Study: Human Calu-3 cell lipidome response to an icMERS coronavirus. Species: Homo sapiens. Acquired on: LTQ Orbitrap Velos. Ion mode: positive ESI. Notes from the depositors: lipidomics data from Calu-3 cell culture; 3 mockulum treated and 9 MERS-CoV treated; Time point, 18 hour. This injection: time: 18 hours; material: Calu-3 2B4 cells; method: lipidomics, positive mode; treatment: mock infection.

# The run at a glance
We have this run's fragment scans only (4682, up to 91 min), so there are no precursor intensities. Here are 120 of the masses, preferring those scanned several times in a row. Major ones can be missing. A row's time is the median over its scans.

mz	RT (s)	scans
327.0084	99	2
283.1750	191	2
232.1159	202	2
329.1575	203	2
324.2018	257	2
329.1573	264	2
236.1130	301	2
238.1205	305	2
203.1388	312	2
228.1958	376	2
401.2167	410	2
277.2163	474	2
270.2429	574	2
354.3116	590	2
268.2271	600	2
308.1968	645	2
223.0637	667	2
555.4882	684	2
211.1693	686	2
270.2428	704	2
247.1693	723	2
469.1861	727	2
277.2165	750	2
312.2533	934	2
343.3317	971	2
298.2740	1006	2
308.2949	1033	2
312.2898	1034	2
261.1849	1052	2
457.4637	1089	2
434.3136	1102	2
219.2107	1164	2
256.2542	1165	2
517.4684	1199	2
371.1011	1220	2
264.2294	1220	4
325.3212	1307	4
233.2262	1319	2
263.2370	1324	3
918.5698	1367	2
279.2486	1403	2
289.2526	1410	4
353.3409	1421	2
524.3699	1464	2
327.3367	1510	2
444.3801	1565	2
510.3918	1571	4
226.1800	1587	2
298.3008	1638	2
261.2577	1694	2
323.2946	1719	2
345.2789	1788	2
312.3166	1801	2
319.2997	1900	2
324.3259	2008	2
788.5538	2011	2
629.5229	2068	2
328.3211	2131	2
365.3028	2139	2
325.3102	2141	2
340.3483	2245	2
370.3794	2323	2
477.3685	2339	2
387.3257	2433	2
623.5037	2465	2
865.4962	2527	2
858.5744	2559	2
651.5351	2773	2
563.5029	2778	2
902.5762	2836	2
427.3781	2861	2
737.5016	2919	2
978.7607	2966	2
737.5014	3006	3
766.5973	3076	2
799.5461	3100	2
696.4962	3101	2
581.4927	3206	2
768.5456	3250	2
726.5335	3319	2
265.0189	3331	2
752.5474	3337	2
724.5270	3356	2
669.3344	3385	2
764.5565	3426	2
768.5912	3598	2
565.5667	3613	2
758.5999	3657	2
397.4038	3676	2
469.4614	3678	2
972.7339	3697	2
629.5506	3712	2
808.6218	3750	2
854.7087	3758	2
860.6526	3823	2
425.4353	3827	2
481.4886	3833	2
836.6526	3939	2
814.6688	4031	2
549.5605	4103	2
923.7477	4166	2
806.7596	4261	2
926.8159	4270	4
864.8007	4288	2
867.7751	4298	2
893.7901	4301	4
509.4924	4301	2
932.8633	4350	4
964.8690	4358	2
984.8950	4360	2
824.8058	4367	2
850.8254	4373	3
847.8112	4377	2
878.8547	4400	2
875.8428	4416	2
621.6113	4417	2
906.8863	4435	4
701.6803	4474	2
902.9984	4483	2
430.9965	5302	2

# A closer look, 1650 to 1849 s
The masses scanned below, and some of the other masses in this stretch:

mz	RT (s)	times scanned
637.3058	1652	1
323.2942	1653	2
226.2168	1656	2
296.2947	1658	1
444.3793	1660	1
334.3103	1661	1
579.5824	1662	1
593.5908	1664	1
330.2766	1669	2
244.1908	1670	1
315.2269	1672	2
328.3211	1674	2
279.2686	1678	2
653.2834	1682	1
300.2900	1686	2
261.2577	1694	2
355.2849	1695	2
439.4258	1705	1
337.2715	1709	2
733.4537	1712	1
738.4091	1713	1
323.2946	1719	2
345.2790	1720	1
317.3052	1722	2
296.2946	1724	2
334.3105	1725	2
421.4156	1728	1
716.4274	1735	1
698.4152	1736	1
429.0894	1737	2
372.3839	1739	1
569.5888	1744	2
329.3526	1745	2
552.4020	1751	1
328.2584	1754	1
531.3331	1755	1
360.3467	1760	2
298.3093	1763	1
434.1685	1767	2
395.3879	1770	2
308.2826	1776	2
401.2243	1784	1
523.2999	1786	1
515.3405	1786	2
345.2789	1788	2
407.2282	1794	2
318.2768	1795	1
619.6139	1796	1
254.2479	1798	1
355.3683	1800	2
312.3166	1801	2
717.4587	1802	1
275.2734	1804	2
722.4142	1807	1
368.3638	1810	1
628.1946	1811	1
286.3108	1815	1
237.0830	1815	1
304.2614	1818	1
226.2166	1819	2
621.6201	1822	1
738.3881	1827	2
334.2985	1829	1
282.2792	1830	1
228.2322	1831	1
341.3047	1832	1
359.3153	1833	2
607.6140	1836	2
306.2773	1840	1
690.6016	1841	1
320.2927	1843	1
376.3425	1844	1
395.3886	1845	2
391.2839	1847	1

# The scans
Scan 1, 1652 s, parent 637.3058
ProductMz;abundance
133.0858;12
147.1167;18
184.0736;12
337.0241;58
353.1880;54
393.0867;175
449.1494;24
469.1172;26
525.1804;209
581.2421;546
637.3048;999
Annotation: Neutral losses: C4H8 to 581.2421. Ranked ion formulas (unconfirmed): C33H51O8P2+, score 0.22. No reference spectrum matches.

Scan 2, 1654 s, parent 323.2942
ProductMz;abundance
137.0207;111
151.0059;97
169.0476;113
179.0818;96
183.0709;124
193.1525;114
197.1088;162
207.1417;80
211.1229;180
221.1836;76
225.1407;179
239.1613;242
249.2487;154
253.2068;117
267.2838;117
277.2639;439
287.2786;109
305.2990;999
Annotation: Composition C21H39O2+; not identified further. A better scan would help confirm this. Some main peaks are unassigned, so the spectrum may be mixed.

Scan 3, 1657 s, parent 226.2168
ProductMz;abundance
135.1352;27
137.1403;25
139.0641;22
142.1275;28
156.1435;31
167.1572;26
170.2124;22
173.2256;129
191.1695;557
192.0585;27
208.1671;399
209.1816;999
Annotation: Composition C14H28NO+; not identified further. A better scan would help confirm this. Some main peaks are unassigned, so the spectrum may be mixed.

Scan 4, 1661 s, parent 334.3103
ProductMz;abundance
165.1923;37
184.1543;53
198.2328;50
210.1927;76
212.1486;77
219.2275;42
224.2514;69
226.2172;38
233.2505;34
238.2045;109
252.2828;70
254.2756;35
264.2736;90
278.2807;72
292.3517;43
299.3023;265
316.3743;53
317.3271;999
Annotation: Ion formula probably C22H40NO+. Some main peaks are unassigned, so the spectrum may be mixed.

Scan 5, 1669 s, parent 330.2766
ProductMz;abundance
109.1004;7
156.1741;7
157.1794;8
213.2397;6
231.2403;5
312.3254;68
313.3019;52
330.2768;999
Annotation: Composition C20H37NNaO+; not identified further. This ion alone may not settle the call.

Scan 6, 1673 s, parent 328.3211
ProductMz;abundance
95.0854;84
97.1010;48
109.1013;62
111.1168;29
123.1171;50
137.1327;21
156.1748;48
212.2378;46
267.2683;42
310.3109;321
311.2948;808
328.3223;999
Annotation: [M+H]+ of C20H41NO2; probably NAE 18:0, CCCCCCCCCCCCCCCCCC(=O)NCCO or a near isomer. (p = 0.70). Likely class: Organonitrogen compounds.
Peak formulas, by exact mass:
95.0854 C7H11+
97.1010 C7H13+
109.1013 C8H13+
123.1171 C9H15+
156.1748 C10H22N+ loss of C10H20O2
212.2378 C14H30N+ loss of C6H12O2
267.2683 C18H35O+ loss of C2H7NO
310.3109 C20H40NO+ loss of H2O
311.2948 C20H39O2+ loss of NH3
328.3223 C20H42NO2+ precursor

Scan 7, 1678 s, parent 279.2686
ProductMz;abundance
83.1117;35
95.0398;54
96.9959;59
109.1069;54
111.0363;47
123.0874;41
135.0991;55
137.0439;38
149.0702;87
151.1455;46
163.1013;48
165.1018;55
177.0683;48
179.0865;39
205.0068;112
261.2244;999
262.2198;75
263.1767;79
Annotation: Composition C19H35O+; not identified further. A better scan would help confirm this. Some main peaks are unassigned, so the spectrum may be mixed.

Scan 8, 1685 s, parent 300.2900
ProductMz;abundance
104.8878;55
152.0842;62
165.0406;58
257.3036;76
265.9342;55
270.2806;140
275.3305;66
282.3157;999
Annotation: Composition C18H38NO2+; not identified further.

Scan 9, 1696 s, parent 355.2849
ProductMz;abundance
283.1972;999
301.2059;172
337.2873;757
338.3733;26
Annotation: Composition C21H39O4+; not identified further. A better scan would help confirm this. Some main peaks are unassigned, so the spectrum may be mixed.

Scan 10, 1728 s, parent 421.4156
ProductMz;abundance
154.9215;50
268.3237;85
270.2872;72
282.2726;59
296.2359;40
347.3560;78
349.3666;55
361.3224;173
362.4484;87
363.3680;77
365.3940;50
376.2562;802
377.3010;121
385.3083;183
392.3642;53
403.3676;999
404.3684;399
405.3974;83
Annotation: Ion formula probably C27H53N2O+. This ion alone may not settle the call.

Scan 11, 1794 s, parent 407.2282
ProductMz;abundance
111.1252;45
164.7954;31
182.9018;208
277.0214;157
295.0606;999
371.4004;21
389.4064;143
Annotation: Composition C20H39O4S2+; not identified further. A better scan would help confirm this. Some main peaks are unassigned, so the spectrum may be mixed.

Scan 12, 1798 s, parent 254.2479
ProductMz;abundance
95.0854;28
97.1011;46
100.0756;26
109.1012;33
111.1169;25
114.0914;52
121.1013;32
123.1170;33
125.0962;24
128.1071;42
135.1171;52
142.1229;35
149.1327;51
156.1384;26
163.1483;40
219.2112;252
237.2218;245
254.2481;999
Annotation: Tentatively the lipid FA 16:1 amide (C16H31NO, [M+H]+). (p = 0.53).
Peak formulas, by exact mass:
95.0854 C7H11+ loss of C9H21NO
97.1011 C7H13+ loss of C9H19NO
100.0756 C5H10NO+ loss of C11H22
109.1012 C8H13+ loss of C8H19NO
111.1169 C8H15+ loss of C8H17NO
114.0914 C6H12NO+ loss of C10H20
121.1013 C9H13+
123.1170 C9H15+ loss of C7H17NO
125.0962 C8H13O+ loss of C8H19N
128.1071 C7H14NO+ loss of C9H18
135.1171 C10H15+
142.1229 C8H16NO+ loss of C8H16
156.1384 C9H18NO+ loss of C7H14
219.2112 C16H27+ loss of H2O + NH3
237.2218 C16H29O+ loss of NH3
254.2481 C16H32NO+ precursor

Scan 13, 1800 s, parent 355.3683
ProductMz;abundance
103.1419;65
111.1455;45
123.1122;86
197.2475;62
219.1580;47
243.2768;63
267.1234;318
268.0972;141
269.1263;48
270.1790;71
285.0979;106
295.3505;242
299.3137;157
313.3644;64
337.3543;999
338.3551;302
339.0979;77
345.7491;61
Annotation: Likely siloxane background ion. A better scan would help confirm this. (p = 0.93)

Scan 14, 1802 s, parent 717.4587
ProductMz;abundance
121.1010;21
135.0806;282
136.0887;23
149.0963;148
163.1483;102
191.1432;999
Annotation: Likely Antioxidant TH-1790, Cc1cc(C(C)(C)C)c(O)c(C)c1Cn1c(=O)n(Cc2c(C)cc(C(C)(C)C)c(O)c2C)c(=O)n(Cc2c(C)cc(C(C)(C)C)c(O)c2C)c1=O (C42H57N3O6, [M+NH4]+). (p = 0.82).
Peak formulas, by exact mass:
135.0806 C9H11O+
149.0963 C10H13O+
163.1483 C12H19+
191.1432 C13H19O+
Candidates for C42H57N3O6 [M+NH4]+, with the chance of each:
Antioxidant TH-1790, Cc1cc(C(C)(C)C)c(O)c(C)c1Cn1c(=O)n(Cc2c(C)cc(C(C)(C)C)c(O)c2C)c(=O)n(Cc2c(C)cc(C(C)(C)C)c(O)c2C)c1=O 0.82
other 0.18

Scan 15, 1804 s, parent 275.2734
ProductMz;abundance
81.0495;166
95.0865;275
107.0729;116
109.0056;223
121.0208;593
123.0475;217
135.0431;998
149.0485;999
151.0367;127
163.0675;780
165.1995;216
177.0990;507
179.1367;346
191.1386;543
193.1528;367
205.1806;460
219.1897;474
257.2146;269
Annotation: Composition C20H35+; not identified further. A better scan would help confirm this. Some main peaks are unassigned, so the spectrum may be mixed.

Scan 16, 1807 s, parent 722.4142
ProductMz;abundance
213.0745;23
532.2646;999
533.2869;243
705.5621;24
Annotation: Ion formula probably C42H57N3NaO6+. A better scan would help confirm this.

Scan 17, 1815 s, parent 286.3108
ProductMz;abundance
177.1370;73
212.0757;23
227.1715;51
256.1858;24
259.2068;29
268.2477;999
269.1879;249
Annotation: Ion formula probably C18H40NO+. A better scan would help confirm this.

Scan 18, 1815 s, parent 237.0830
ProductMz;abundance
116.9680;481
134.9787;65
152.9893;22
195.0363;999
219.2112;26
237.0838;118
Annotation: Likely inorganic or metal-containing ion. (p = 0.93)

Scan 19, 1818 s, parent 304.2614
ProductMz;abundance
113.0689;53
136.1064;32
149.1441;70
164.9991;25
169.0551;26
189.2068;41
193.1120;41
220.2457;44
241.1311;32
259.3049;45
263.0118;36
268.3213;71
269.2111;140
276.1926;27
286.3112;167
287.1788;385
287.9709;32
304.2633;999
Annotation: Composition C18H35NNaO+; not identified further. This ion alone may not settle the call.

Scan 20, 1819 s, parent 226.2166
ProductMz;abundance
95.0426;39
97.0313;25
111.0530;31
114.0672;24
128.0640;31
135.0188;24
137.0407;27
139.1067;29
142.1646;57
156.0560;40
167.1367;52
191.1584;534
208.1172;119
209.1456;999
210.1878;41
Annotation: Composition C14H28NO+; not identified further. A better scan would help confirm this. Some main peaks are unassigned, so the spectrum may be mixed.

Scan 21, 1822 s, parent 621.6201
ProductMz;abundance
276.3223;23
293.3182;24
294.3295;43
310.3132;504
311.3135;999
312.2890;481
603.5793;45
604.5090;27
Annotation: Ion formula probably C40H79N2O2+. What was isolated is the M+2 isotope of that ion.

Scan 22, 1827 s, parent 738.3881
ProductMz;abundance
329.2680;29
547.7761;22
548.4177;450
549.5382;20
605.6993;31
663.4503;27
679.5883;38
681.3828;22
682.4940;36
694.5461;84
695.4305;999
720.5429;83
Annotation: Ion formula probably C42H57KN3O6+. This ion alone may not settle the call.

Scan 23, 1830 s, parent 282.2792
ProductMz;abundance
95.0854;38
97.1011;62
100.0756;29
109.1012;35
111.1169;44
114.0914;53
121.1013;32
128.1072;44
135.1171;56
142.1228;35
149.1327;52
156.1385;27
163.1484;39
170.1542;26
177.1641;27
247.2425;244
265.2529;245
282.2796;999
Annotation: Tentatively the lipid FA 18:1 amide (C18H35NO, [M+H]+). (p = 0.61).
Peak formulas, by exact mass:
95.0854 C7H11+ loss of C11H25NO
97.1011 C7H13+ loss of C11H23NO
100.0756 C5H10NO+ loss of C13H26
109.1012 C8H13+ loss of C10H23NO
111.1169 C8H15+ loss of C10H21NO
114.0914 C6H12NO+ loss of C12H24
121.1013 C9H13+
128.1072 C7H14NO+ loss of C11H22
135.1171 C10H15+
142.1228 C8H16NO+ loss of C10H20
149.1327 C11H17+
156.1385 C9H18NO+ loss of C9H18
170.1542 C10H20NO+ loss of C8H16
247.2425 C18H31+ loss of H2O + NH3
265.2529 C18H33O+ loss of NH3
282.2796 C18H36NO+ precursor

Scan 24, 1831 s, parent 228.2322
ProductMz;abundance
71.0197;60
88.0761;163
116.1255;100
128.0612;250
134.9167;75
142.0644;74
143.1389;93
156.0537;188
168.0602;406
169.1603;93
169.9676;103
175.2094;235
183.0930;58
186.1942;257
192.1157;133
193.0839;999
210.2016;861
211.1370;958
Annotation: Ion formula probably C14H30NO+. A better scan would help confirm this.

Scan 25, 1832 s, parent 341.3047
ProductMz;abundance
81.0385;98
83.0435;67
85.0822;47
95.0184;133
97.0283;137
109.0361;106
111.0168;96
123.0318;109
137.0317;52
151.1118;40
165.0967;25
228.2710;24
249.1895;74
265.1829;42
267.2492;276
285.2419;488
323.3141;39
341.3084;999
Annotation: Neutral losses: C4H8 to 285.2419. By mass alone: 97.0283 C5H5O2+. No formula scored well. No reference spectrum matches.

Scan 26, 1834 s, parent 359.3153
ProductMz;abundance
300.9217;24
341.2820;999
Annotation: Ion formula probably C21H43O4+. A better scan would help confirm this. Some main peaks are unassigned, so the spectrum may be mixed.

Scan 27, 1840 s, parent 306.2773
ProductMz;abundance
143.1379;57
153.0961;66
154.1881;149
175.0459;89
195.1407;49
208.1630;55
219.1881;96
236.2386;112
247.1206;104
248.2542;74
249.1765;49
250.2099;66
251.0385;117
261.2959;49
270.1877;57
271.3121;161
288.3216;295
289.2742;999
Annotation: Ion formula probably C18H37NNaO+. This ion alone may not settle the call. (p = 0.79)

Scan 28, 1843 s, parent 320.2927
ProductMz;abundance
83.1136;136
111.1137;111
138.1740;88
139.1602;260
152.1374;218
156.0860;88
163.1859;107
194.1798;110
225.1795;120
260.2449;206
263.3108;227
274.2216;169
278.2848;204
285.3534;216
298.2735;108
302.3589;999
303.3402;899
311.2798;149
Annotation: Ion formula probably C19H39NNaO+. This ion alone may not settle the call.

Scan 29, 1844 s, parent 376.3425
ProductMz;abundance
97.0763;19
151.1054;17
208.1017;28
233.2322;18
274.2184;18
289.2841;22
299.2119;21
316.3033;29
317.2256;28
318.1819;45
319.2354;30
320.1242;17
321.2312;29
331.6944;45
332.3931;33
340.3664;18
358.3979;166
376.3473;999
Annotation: Neutral losses: HCl to 340.3664. By mass alone: 97.0763 C5H9N2+. No formula scored well. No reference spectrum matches.

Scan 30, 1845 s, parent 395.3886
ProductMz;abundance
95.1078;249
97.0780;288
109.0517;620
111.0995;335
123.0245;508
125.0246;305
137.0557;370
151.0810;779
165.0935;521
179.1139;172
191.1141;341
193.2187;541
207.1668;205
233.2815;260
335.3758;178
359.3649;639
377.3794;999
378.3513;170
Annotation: Ion formula probably C26H51O2+. Some main peaks are unassigned, so the spectrum may be mixed.

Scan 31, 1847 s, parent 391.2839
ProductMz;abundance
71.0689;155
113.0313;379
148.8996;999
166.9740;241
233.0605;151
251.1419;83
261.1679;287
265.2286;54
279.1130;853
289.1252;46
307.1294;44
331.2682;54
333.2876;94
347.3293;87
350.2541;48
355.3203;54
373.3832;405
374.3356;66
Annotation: Ion formula probably C24H39O4+. A better scan would help confirm this. Some main peaks are unassigned, so the spectrum may be mixed.

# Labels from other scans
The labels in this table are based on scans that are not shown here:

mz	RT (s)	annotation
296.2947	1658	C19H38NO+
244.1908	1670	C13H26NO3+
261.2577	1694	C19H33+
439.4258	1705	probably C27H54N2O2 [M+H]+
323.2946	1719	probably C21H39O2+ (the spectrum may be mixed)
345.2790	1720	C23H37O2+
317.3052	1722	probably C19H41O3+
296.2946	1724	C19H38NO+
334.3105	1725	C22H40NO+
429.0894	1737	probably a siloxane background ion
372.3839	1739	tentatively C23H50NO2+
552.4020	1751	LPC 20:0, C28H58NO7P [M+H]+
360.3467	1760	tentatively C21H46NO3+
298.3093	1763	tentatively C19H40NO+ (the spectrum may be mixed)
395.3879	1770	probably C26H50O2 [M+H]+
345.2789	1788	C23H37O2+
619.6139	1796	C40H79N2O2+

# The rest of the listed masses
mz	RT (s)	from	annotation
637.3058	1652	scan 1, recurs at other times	not assigned (perhaps background, or a peak's tail)
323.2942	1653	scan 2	probably C21H39O2+ (the spectrum may be mixed)
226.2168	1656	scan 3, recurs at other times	probably C14H28NO+ (the spectrum may be mixed) (perhaps background, or a peak's tail)
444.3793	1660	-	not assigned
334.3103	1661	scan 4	tentatively C22H40NO+ (the spectrum may be mixed)
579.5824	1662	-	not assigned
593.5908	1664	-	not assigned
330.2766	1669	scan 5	probably C20H37NNaO+
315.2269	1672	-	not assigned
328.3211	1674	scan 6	likely NAE 18:0 or an isomer, C20H41NO2 [M+H]+
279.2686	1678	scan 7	probably C19H35O+ (the spectrum may be mixed)
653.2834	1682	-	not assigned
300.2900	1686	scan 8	probably C18H38NO2+
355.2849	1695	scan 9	probably C21H39O4+ (the spectrum may be mixed)
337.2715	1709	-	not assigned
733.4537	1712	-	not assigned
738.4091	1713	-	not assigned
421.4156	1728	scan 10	tentatively C27H53N2O+
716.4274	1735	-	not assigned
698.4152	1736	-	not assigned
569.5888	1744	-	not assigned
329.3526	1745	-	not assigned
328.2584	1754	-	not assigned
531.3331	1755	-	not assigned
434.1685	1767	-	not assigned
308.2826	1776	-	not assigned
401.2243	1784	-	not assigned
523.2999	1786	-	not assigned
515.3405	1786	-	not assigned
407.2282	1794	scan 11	probably C20H39O4S2+ (the spectrum may be mixed)
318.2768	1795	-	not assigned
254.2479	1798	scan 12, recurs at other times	tentatively FA 16:1 amide, C16H31NO [M+H]+ (perhaps background, or a peak's tail)
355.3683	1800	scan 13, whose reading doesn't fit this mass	not assigned
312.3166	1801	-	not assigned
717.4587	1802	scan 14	likely Antioxidant TH-1790, C42H57N3O6 [M+NH4]+, usually a lab contaminant
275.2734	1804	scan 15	probably C20H35+ (the spectrum may be mixed)
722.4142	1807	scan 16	tentatively C42H57N3NaO6+
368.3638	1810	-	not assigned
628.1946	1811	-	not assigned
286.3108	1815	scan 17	tentatively C18H40NO+
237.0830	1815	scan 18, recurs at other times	probably an inorganic or metal-containing ion (perhaps background, or a peak's tail)
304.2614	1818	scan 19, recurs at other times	probably C18H35NNaO+ (perhaps background, or a peak's tail)
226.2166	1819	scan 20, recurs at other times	probably C14H28NO+ (the spectrum may be mixed) (perhaps background, or a peak's tail)
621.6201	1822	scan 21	perhaps an isotope peak of C40H79N2O2+
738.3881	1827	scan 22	tentatively C42H57KN3O6+
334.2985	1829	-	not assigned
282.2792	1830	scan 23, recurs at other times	tentatively FA 18:1 amide, C18H35NO [M+H]+, usually a lab contaminant (perhaps background, or a peak's tail)
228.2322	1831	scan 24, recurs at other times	tentatively C14H30NO+ (perhaps background, or a peak's tail)
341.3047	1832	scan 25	not assigned
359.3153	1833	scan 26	tentatively C21H43O4+ (the spectrum may be mixed)
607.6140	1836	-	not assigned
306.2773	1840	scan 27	tentatively C18H37NNaO+
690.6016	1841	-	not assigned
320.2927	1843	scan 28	tentatively C19H39NNaO+
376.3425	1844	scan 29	not assigned
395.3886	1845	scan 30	tentatively C26H51O2+ (the spectrum may be mixed)
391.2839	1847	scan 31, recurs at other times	tentatively C24H39O4+ (the spectrum may be mixed) (perhaps background, or a peak's tail)